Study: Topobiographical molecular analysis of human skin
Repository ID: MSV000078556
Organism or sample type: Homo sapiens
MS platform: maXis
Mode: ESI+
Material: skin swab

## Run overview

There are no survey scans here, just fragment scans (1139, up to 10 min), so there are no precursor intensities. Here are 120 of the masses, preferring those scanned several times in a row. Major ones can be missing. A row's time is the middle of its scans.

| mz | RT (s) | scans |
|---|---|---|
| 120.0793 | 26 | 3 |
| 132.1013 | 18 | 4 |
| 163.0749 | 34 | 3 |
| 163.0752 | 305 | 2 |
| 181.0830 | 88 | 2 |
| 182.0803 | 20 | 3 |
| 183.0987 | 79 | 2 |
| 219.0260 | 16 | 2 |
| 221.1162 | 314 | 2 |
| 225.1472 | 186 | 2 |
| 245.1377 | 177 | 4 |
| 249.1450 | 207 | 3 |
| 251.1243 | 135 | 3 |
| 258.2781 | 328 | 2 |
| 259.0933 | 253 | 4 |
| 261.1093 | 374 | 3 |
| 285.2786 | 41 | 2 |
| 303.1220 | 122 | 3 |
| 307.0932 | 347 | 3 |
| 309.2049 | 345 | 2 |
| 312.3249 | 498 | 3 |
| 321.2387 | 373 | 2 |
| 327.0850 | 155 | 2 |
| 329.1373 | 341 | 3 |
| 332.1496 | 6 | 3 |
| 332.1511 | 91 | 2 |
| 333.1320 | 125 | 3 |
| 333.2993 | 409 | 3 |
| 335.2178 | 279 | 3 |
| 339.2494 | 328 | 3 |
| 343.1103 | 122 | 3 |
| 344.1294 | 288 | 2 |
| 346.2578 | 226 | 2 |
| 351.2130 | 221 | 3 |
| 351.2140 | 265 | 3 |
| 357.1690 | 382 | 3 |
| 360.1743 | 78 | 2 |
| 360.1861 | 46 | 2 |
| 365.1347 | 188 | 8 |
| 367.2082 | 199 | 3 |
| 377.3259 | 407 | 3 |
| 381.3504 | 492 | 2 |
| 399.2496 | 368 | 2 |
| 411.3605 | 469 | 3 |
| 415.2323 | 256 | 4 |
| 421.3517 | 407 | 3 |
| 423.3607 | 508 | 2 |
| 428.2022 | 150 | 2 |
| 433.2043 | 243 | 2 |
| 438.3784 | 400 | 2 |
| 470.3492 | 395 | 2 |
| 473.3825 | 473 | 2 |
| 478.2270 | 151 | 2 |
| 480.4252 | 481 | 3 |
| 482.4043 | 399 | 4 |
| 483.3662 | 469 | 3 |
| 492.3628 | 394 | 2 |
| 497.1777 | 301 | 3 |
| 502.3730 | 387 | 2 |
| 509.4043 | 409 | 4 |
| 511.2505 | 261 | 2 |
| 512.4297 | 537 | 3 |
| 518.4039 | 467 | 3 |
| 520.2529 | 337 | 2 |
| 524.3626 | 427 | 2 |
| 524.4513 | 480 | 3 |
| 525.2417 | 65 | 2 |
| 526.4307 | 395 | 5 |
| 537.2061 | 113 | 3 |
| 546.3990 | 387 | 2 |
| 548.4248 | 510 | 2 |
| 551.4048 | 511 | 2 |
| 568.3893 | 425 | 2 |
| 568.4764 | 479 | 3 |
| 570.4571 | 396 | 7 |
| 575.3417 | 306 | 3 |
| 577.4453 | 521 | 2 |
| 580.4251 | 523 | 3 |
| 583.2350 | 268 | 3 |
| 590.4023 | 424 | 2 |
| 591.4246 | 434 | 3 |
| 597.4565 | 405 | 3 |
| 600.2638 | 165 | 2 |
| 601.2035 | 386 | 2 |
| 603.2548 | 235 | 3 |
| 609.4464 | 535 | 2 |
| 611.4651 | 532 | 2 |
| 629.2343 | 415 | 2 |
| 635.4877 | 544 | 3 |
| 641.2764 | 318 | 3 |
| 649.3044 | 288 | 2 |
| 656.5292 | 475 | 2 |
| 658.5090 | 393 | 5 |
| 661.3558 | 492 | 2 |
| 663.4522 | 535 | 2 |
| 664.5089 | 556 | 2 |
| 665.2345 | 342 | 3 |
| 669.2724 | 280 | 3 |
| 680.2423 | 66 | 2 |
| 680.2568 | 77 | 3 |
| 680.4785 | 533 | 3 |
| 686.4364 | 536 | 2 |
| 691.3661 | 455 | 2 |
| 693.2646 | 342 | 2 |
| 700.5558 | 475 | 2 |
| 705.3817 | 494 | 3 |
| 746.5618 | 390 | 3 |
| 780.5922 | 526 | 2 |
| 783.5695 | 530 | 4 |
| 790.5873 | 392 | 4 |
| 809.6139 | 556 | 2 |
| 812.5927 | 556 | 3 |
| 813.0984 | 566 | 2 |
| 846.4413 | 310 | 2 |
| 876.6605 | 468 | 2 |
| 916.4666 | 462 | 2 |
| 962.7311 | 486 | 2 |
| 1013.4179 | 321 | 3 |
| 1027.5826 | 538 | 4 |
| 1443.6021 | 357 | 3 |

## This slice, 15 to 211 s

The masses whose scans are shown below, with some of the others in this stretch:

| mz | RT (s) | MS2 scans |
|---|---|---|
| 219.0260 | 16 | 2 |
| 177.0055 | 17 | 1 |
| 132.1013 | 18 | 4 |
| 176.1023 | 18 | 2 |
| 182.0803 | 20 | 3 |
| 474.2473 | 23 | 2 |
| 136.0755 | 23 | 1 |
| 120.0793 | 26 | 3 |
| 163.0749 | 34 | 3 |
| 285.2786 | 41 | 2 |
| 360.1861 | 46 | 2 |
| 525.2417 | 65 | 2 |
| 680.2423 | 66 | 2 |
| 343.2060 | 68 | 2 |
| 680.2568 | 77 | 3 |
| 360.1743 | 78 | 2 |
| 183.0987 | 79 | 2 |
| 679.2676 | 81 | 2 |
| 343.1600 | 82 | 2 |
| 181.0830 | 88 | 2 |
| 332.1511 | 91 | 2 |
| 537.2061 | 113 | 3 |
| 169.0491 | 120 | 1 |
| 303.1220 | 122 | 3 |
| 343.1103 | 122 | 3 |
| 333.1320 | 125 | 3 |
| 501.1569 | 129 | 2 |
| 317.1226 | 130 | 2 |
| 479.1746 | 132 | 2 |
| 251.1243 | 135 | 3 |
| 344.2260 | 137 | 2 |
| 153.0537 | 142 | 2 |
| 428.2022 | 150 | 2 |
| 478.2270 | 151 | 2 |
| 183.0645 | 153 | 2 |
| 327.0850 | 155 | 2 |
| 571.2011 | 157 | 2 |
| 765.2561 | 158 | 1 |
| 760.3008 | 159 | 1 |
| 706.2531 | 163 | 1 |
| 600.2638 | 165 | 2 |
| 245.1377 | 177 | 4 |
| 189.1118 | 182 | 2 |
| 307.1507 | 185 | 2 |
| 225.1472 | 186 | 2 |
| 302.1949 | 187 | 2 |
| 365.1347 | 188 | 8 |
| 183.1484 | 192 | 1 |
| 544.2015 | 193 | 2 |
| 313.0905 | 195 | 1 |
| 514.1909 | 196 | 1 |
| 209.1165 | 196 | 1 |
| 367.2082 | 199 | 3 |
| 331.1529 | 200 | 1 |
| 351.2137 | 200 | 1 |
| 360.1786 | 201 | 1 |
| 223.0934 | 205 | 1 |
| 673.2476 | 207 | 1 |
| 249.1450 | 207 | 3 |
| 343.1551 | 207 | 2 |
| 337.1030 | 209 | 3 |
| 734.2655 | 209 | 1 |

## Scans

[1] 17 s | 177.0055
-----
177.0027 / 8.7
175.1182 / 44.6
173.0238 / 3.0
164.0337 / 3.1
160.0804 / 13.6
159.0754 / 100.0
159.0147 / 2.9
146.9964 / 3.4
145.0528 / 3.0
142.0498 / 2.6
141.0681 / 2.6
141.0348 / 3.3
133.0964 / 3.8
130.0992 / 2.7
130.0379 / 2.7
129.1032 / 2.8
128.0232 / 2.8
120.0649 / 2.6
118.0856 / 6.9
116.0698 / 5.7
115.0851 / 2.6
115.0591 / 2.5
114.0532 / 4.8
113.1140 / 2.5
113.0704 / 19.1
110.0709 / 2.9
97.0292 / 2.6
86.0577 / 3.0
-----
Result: Best ion formula, uncertain: C6H6KN2O2+. Another ion of the same compound would help confirm this. Much of the strong signal is not assigned to this ion.

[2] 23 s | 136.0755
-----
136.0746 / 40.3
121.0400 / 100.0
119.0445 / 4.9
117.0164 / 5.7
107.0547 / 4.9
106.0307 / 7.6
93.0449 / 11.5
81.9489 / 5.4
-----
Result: Best ion formula, uncertain: C8H10NO+. May be an in-source fragment. Much of the strong signal is not assigned to this ion.

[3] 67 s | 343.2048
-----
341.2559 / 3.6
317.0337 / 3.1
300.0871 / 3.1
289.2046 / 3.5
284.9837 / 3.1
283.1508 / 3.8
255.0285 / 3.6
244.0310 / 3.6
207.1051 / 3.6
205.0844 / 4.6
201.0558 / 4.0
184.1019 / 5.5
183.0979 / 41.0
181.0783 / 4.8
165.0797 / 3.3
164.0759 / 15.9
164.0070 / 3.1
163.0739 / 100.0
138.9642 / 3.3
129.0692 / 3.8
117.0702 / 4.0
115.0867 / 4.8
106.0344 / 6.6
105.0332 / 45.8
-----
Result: Best ion formula, uncertain: C16H32NaO6+. A better scan would help confirm this.
Structure candidates for C8H16O3 [2M+Na]+, most likely first:
Ethyl 3-hydroxyhexanoate, CCCC(O)CC(=O)OCC: 14%
other: 86%
Annotated peaks:
183.0979 C8H16NaO3+
105.0332 C7H5O+

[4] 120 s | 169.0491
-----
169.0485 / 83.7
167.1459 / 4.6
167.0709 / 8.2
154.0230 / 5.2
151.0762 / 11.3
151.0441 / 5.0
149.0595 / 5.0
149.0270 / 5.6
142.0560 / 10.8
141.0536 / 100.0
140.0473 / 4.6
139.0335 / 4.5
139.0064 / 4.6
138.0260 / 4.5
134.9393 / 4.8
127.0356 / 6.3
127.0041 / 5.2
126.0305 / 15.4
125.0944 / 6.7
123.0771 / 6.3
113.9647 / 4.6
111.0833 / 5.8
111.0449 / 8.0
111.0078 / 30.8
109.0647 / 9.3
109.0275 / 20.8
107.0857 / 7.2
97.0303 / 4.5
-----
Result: Composition C8H9O4+; not identified further.
Structure candidates for C8H8O4 [M+H]+, most likely first:
2,6-Dimethoxyquinone, COC1=CC(=O)C=C(OC)C1=O: 7%
(4-methoxy-6-oxocyclohexa-1,3-dien-1-yl) formate, COC1=CC=C(OC=O)C(=O)C1: 5%
(2-hydroxy-4-methoxyphenyl) formate, COc1ccc(OC=O)c(O)c1: 5%
other: 83%
Annotated peaks:
169.0485 precursor
141.0536 C7H9O3+ (loss of CO)
111.0449 C6H7O2+ (loss of C2H2O2)
111.0078 C5H3O3+ (loss of C3H6O)
109.0275 C6H5O2+ (loss of C2H4O2)

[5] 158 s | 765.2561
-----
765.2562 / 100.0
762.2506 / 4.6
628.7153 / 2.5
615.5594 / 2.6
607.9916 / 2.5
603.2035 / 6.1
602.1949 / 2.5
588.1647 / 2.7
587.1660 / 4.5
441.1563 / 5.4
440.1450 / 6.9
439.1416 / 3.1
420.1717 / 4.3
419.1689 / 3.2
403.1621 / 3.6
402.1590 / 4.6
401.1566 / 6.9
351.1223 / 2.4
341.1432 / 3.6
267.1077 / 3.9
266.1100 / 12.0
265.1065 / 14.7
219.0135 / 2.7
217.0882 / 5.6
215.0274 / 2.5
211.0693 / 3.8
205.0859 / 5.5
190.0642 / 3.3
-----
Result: Tentatively Eleutheroside E, COc1cc(C2OCC3C(c4cc(OC)c(OC5OC(CO)C(O)C(O)C5O)c(OC)c4)OCC23)cc(OC)c1OC1OC(CO)C(O)C(O)C1O or a related isomer (C34H46O18, [M+Na]+).
Annotated peaks:
765.2562 precursor
587.1660 C27H32NaO13+
341.1432 C13H25O10+
267.1077 C10H19O8+
265.1065 C14H17O5+
219.0135 C7H7O8+
211.0693 C12H12NaO2+
205.0859 C12H13O3+

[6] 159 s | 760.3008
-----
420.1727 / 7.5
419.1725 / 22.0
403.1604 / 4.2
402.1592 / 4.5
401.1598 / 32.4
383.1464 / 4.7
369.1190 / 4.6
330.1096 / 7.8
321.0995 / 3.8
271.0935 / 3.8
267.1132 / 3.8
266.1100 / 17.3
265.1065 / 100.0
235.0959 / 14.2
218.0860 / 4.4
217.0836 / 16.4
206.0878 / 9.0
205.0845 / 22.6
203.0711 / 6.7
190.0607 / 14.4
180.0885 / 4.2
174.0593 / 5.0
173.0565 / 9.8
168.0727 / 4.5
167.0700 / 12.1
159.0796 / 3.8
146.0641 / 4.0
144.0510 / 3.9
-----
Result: Elutes with scan 5, and the two masses fit one molecule, C34H46O18, as [M+Na]+ there and [M+NH4]+ here. That would make the ion C34H50NO18+.
Annotated peaks:
420.1727 C14H30NO13+
402.1592 C14H28NO12+
383.1464 C22H23O6+
330.1096 C21H16NO3+
265.1065 C14H17O5+
235.0959 C13H15O4+
217.0836 C13H13O3+
205.0845 C12H13O3+
203.0711 C12H11O3+
167.0700 C9H11O3+

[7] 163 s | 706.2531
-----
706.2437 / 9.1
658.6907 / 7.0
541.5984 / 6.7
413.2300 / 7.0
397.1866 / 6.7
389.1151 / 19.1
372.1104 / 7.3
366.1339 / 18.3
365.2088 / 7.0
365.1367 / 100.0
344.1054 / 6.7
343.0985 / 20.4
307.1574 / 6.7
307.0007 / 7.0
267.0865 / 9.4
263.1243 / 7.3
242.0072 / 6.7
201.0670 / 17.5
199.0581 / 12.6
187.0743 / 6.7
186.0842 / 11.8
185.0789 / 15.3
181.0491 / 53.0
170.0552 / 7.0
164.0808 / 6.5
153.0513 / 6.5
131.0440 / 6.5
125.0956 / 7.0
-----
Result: Best ion formula, uncertain: C30H44NO18+.
Annotated peaks:
706.2437 precursor
413.2300 C25H33O5+
372.1104 C12H22NO12+
365.2088 C24H29O3+
365.1367 C22H21O5+
344.1054 C25H14NO+
267.0865 C13H15O6+
263.1243 C15H19O4+
201.0670 C16H9+
199.0581 C9H11O5+
187.0743 C12H11O2+
185.0789 C9H13O4+
181.0491 C9H9O4+
125.0956 C8H13O+

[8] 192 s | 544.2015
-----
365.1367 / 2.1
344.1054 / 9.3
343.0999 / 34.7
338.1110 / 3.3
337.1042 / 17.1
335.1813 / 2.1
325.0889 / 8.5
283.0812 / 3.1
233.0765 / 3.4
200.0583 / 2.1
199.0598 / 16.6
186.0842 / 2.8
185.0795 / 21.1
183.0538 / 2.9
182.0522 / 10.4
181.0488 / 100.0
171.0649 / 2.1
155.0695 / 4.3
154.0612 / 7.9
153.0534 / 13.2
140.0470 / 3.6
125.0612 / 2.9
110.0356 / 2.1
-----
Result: Tentatively COc1cc(C(=O)OCC2OC(Oc3cc(OC)c(OC)c(OC)c3)C(O)C(O)C2O)cc(OC)c1O or a related isomer (C24H30O13, [M+NH4]+).
Structure candidates for C24H30O13 [M+NH4]+, most likely first:
COc1cc(C(=O)OCC2OC(Oc3cc(OC)c(OC)c(OC)c3)C(O)C(O)C2O)cc(OC)c1O: 38%
other: 62%
Annotated peaks:
343.0999 C15H19O9+
325.0889 C15H17O8+
199.0598 C9H11O5+
185.0795 C9H13O4+
181.0488 C9H9O4+
155.0695 C8H11O3+
153.0534 C8H9O3+

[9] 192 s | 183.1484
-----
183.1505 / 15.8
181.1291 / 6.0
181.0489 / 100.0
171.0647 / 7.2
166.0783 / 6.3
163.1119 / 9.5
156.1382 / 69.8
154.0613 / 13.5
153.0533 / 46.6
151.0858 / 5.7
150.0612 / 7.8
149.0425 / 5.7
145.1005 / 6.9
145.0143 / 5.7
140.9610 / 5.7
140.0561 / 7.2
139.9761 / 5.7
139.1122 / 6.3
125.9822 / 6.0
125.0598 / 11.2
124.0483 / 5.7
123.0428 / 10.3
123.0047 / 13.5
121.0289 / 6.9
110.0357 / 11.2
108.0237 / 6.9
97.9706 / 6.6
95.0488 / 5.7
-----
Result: Best ion formula, uncertain: C10H19N2O+. A better scan would help confirm this. Much of the strong signal is not assigned to this ion.

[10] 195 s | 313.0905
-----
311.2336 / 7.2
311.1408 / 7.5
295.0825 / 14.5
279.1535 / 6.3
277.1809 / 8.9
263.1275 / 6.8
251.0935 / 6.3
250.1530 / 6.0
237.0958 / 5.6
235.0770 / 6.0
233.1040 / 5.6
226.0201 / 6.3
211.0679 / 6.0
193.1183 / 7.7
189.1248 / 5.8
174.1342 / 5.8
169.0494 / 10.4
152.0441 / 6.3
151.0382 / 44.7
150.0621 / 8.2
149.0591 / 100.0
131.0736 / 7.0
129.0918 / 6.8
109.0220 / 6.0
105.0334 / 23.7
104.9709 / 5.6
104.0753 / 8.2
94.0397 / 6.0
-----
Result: Best ion formula, uncertain: C14H17O8+. This spectrum alone may not be enough to confirm it.
Annotated peaks:
295.0825 C14H15O7+ (loss of H2O)
169.0494 C8H9O4+
151.0382 C8H7O3+
149.0591 C9H9O2+
129.0918 C7H13O2+
105.0334 C7H5O+

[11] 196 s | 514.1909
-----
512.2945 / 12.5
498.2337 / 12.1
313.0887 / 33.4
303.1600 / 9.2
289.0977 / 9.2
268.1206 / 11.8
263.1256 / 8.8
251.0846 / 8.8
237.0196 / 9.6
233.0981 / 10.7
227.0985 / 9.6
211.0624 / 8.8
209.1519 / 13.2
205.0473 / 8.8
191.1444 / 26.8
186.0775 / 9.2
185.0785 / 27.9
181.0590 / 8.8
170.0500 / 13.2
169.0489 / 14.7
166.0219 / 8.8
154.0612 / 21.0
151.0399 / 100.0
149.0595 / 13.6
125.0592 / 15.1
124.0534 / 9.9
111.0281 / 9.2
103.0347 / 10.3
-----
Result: Best ion formula, uncertain: C23H32NO12+.
Structure candidates for C23H28O12 [M+NH4]+, most likely first:
COc1cc(C(=O)OCC2OC(Oc3cc(OC)c(OC)c(OC)c3)C(O)C(O)C2O)ccc1O: 20%
other: 80%
Annotated peaks:
313.0887 C14H17O8+
263.1256 C15H19O4+
251.0846 C20H11+
233.0981 C10H17O6+
209.1519 C13H21O2+
205.0473 C11H9O4+
185.0785 C9H13O4+
169.0489 C8H9O4+
151.0399 C8H7O3+
149.0595 C9H9O2+
125.0592 C7H9O2+
111.0281 C2H7O5+

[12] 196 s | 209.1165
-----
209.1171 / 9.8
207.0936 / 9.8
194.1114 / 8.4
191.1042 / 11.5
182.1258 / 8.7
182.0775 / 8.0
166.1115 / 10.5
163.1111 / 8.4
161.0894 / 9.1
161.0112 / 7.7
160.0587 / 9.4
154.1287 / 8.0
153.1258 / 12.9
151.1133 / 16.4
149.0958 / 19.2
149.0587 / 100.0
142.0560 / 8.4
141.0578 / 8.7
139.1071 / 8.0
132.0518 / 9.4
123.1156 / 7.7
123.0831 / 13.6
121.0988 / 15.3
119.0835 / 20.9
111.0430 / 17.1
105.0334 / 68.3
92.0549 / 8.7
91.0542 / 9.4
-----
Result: Best ion formula, uncertain: C12H17O3+.
Structure candidates for C12H16O3 [M+H]+, most likely first:
2-propan-2-yloxyethyl benzoate, CC(C)OCCOC(=O)c1ccccc1: 10%
other: 90%
Annotated peaks:
209.1171 precursor
191.1042 C12H15O2+ (loss of H2O)
163.1111 C11H15O+ (loss of CH2O2)
153.1258 C10H17O+ (loss of C2O2)
149.0958 C10H13O+ (loss of C2H4O2)
149.0587 C9H9O2+ (loss of C3H8O)
123.1156 C9H15+ (loss of C3H2O3)
121.0988 C9H13+ (loss of C3H4O3)
119.0835 C9H11+ (loss of C3H6O3)
111.0430 C6H7O2+ (loss of C6H10O)
105.0334 C7H5O+
91.0542 C7H7+

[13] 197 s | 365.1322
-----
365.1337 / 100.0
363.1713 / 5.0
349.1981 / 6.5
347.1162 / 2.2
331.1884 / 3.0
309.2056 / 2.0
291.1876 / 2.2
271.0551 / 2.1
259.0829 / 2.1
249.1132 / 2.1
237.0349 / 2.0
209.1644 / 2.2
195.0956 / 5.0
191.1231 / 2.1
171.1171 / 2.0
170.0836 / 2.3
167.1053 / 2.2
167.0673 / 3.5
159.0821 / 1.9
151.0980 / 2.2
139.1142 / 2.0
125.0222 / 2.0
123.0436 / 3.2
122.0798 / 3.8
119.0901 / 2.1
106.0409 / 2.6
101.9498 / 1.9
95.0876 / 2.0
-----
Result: Best ion formula, uncertain: C20H22NaO5+. Another ion of the same compound would help confirm this.

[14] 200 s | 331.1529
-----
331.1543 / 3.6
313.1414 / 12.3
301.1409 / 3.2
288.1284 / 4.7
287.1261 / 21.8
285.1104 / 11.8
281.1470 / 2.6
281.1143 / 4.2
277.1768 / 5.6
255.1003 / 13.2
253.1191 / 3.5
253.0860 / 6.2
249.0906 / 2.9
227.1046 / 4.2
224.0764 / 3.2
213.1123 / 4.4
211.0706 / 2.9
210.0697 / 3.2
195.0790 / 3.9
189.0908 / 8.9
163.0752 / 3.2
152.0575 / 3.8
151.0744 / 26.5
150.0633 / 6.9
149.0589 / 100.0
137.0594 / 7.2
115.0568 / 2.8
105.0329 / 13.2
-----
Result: Ion C19H23O5+, likely [M+H]+ of C19H22O5; structure open.
Annotated peaks:
331.1543 precursor
313.1414 C19H21O4+ (loss of H2O)
287.1261 C17H19O4+ (loss of C2H4O)
285.1104 C17H17O4+ (loss of C2H6O)
281.1143 C18H17O3+
255.1003 C16H15O3+ (loss of C3H8O2)
253.0860 C16H13O3+
227.1046 C15H15O2+
213.1123 C11H17O4+
189.0908 C12H13O2+
151.0744 C9H11O2+
149.0589 C9H9O2+
137.0594 C8H9O2+
105.0329 C7H5O+

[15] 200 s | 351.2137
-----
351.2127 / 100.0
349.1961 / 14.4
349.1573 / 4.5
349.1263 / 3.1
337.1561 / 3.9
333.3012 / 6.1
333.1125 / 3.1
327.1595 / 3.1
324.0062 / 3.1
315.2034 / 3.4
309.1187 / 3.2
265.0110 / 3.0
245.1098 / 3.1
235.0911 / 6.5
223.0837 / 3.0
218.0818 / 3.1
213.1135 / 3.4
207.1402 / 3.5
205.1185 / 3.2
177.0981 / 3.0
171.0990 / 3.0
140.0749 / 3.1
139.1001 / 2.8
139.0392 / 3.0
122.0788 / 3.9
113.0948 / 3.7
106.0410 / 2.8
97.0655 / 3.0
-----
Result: Best ion formula, uncertain: C20H31O5+. A better scan would help confirm this.

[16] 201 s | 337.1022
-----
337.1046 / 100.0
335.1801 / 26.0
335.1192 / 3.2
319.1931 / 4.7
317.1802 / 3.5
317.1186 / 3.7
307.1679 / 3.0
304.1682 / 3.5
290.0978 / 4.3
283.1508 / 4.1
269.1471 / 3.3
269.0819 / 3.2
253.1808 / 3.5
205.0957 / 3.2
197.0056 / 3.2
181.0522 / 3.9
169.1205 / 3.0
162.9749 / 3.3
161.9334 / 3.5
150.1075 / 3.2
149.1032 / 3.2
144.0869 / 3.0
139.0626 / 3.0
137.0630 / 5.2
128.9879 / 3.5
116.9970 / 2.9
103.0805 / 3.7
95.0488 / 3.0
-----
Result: Best ion formula, uncertain: C18H18NaO5+. Another ion of the same compound would help confirm this.

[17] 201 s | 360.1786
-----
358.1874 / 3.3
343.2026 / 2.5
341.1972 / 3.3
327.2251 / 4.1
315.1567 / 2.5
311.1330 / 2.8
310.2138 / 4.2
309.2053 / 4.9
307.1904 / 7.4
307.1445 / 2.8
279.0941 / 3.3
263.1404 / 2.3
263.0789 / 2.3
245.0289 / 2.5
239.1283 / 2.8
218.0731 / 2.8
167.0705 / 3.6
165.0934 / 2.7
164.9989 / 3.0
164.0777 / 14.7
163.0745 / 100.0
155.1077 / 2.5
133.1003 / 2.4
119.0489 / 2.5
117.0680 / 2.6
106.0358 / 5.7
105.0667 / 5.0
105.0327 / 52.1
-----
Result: Best ion formula, uncertain: C20H26NO5+. Another ion of the same compound would help confirm this.
Annotated peaks:
163.0745 C10H11O2+
105.0327 C7H5O+

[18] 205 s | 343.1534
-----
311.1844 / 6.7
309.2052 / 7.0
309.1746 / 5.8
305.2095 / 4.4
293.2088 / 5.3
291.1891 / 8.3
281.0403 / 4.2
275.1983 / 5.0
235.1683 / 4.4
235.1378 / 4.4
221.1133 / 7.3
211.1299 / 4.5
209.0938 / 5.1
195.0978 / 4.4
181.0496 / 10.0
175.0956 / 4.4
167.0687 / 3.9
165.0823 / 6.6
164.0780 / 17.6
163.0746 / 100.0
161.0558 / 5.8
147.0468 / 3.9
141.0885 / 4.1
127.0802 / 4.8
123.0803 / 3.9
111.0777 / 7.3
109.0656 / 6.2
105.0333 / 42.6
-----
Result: [M+H]+ of C20H22O5; probably Di(propylene glycol) dibenzoate, CC(COCC(C)OC(=O)c1ccccc1)OC(=O)c1ccccc1 or a near isomer.
Structure candidates for C20H22O5 [M+H]+, most likely first:
Di(propylene glycol) dibenzoate, CC(COCC(C)OC(=O)c1ccccc1)OC(=O)c1ccccc1: 43%
2-(2-benzoyloxypropoxy)propyl benzoate, CC(COC(=O)c1ccccc1)OCC(C)OC(=O)c1ccccc1: 13%
3-(3-benzoyloxypropoxy)propyl benzoate, O=C(OCCCOCCCOC(=O)c1ccccc1)c1ccccc1: 7%
other: 37%
Annotated peaks:
221.1133 C13H17O3+
211.1299 C12H19O3+
209.0938 C15H13O+
181.0496 C9H9O4+
175.0956 C8H15O4+
163.0746 C10H11O2+
141.0885 C8H13O2+
109.0656 C7H9O+
105.0333 C7H5O+

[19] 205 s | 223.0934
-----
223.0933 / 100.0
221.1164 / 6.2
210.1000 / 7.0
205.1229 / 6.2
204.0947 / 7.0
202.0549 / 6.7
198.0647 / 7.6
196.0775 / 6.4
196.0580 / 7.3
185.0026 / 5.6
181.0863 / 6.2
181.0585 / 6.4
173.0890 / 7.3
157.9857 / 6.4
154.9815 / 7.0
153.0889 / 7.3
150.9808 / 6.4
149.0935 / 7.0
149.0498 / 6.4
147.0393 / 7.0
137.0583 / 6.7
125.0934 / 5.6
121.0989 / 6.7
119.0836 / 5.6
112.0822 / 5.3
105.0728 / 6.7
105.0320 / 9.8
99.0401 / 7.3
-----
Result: Best ion formula, uncertain: C10H16NaO4+. Another ion of the same compound would help confirm this.

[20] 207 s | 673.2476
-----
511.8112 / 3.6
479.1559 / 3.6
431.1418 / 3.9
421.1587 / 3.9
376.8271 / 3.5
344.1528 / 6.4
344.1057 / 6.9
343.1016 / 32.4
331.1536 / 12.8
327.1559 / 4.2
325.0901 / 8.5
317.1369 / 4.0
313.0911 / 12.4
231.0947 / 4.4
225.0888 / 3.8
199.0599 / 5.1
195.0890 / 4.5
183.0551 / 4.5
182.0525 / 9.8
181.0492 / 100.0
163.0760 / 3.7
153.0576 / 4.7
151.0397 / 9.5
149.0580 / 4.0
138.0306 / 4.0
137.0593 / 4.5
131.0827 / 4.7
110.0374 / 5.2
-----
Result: Ion C34H41O14+, likely [M+H]+ of C34H40O14; structure open. Class: Tannins.
Annotated peaks:
343.1016 C15H19O9+
331.1536 C19H23O5+
327.1559 C20H23O4+
325.0901 C15H17O8+
317.1369 C18H21O5+
313.0911 C14H17O8+
199.0599 C9H11O5+
181.0492 C9H9O4+
151.0397 C8H7O3+
149.0580 C9H9O2+
137.0593 C8H9O2+

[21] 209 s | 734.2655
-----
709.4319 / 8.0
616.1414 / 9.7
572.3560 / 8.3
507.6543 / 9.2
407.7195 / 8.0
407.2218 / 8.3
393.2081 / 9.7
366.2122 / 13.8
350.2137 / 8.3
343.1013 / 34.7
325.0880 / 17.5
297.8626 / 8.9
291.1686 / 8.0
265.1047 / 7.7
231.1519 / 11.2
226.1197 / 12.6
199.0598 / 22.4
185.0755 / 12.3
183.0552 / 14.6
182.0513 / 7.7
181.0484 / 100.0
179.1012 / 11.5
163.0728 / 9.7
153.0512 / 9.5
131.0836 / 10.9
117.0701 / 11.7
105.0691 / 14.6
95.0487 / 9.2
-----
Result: Best ion formula, uncertain: C35H44NO16+.
Annotated peaks:
366.2122 C16H32NO8+
350.2137 C16H32NO7+
343.1013 C15H19O9+
265.1047 C14H17O5+
226.1197 C15H16NO+
199.0598 C9H11O5+
181.0484 C9H9O4+
163.0728 C10H11O2+
131.0836 C10H11+
117.0701 C9H9+
105.0691 C8H9+
95.0487 C6H7O+

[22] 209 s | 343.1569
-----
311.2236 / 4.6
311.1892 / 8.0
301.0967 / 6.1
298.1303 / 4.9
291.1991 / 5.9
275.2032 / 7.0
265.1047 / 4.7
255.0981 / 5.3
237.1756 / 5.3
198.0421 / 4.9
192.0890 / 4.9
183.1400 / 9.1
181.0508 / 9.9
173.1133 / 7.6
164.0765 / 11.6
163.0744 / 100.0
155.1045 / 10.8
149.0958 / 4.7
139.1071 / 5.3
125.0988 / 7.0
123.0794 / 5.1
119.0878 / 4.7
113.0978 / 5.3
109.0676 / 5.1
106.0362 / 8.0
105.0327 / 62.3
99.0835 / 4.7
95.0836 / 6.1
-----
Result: [M+H]+ of C20H22O5; probably Di(propylene glycol) dibenzoate, CC(COCC(C)OC(=O)c1ccccc1)OC(=O)c1ccccc1 or a near isomer.
Structure candidates for C20H22O5 [M+H]+, most likely first:
Di(propylene glycol) dibenzoate, CC(COCC(C)OC(=O)c1ccccc1)OC(=O)c1ccccc1: 43%
2-(2-benzoyloxypropoxy)propyl benzoate, CC(COC(=O)c1ccccc1)OCC(C)OC(=O)c1ccccc1: 24%
3-(3-benzoyloxypropoxy)propyl benzoate, O=C(OCCCOCCCOC(=O)c1ccccc1)c1ccccc1: 9%
other: 24%
Annotated peaks:
265.1047 C14H17O5+ (loss of C6H6)
255.0981 C16H15O3+ (loss of C4H8O2)
163.0744 C10H11O2+
155.1045 C9H15O2+
149.0958 C10H13O+
123.0794 C8H11O+
105.0327 C7H5O+
95.0836 C7H11+

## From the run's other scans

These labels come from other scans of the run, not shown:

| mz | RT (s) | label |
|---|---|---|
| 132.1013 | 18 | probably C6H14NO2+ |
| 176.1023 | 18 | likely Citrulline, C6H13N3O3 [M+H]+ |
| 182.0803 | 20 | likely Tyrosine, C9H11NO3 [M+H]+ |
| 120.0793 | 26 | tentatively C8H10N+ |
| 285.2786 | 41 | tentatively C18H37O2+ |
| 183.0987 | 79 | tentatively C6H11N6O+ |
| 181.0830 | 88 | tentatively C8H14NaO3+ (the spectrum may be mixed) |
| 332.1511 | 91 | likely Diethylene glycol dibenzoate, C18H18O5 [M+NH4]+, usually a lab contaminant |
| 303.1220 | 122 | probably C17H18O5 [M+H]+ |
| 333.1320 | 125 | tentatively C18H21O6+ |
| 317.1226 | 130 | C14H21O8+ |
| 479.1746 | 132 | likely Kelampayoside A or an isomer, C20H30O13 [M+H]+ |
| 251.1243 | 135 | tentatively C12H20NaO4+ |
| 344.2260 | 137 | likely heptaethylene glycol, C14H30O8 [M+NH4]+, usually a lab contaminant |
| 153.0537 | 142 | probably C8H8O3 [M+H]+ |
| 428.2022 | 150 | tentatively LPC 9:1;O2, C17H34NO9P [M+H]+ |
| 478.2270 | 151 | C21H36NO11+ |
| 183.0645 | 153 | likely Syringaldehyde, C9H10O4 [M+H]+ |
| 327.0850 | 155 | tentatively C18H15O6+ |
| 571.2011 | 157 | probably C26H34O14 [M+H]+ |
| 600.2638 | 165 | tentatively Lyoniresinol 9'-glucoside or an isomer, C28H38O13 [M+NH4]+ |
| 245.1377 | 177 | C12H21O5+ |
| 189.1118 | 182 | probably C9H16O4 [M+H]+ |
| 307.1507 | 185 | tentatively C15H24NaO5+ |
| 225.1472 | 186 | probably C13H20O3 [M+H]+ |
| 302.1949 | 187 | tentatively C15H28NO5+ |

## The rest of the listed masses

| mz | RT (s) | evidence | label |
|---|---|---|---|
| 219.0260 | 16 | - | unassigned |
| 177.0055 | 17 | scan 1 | tentatively C6H6KN2O2+ (the spectrum may be mixed) |
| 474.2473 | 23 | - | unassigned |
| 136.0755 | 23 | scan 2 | tentatively C8H10NO+ (the spectrum may be mixed) |
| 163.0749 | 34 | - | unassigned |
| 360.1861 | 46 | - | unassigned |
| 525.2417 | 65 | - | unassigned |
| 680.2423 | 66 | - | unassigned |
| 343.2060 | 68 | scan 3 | tentatively C16H32NaO6+ |
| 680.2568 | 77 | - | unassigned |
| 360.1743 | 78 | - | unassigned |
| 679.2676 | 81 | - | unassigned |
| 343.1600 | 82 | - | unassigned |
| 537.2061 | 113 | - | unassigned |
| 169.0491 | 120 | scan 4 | C8H9O4+ |
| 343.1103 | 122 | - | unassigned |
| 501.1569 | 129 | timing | probably [M+Na]+ of the molecule that gives 479.1746 (likely Kelampayoside A or an isomer) |
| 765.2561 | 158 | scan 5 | tentatively Eleutheroside E or an isomer, C34H46O18 [M+Na]+ |
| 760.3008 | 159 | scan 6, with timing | probably [M+NH4]+ of the molecule that gives 765.2561 (tentatively Eleutheroside E or an isomer) |
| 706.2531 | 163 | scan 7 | tentatively C30H44NO18+ |
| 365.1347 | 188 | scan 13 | tentatively C20H22NaO5+ |
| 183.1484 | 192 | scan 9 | tentatively C10H19N2O+ (the spectrum may be mixed) |
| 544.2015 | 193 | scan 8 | tentatively COc1cc(C(=O)OCC2OC(Oc3cc(OC)c(OC)c(OC)c3)C(O)C(O)C2O)cc(OC)c1O or an isomer, C24H30O13 [M+NH4]+ |
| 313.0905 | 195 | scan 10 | tentatively C14H17O8+ |
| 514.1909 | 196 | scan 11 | tentatively C23H32NO12+ |
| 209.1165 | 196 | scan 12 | tentatively C12H17O3+ |
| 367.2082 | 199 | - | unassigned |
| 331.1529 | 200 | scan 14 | probably C19H22O5 [M+H]+ |
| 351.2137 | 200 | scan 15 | tentatively C20H31O5+ |
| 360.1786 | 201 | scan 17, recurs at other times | tentatively C20H26NO5+ (perhaps background, or a peak's tail) |
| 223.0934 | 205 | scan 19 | tentatively C10H16NaO4+ |
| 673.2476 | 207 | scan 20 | probably C34H40O14 [M+H]+ |
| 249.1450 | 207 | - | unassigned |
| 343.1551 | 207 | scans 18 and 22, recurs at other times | likely Di(propylene glycol) dibenzoate or an isomer, C20H22O5 [M+H]+, usually a lab contaminant (perhaps background, or a peak's tail) |
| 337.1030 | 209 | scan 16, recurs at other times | tentatively C18H18NaO5+ (perhaps background, or a peak's tail) |
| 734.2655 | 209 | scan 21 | tentatively C35H44NO16+ |

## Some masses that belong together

- At 132 s, 2 masses probably come from one molecule, likely Kelampayoside A or an isomer (C20H30O13): 479.1746 [M+H]+ and 501.1569 [M+Na]+.
- At 158 s, 2 masses probably come from one molecule, tentatively Eleutheroside E or an isomer (C34H46O18): 765.2561 [M+Na]+ and 760.3008 [M+NH4]+.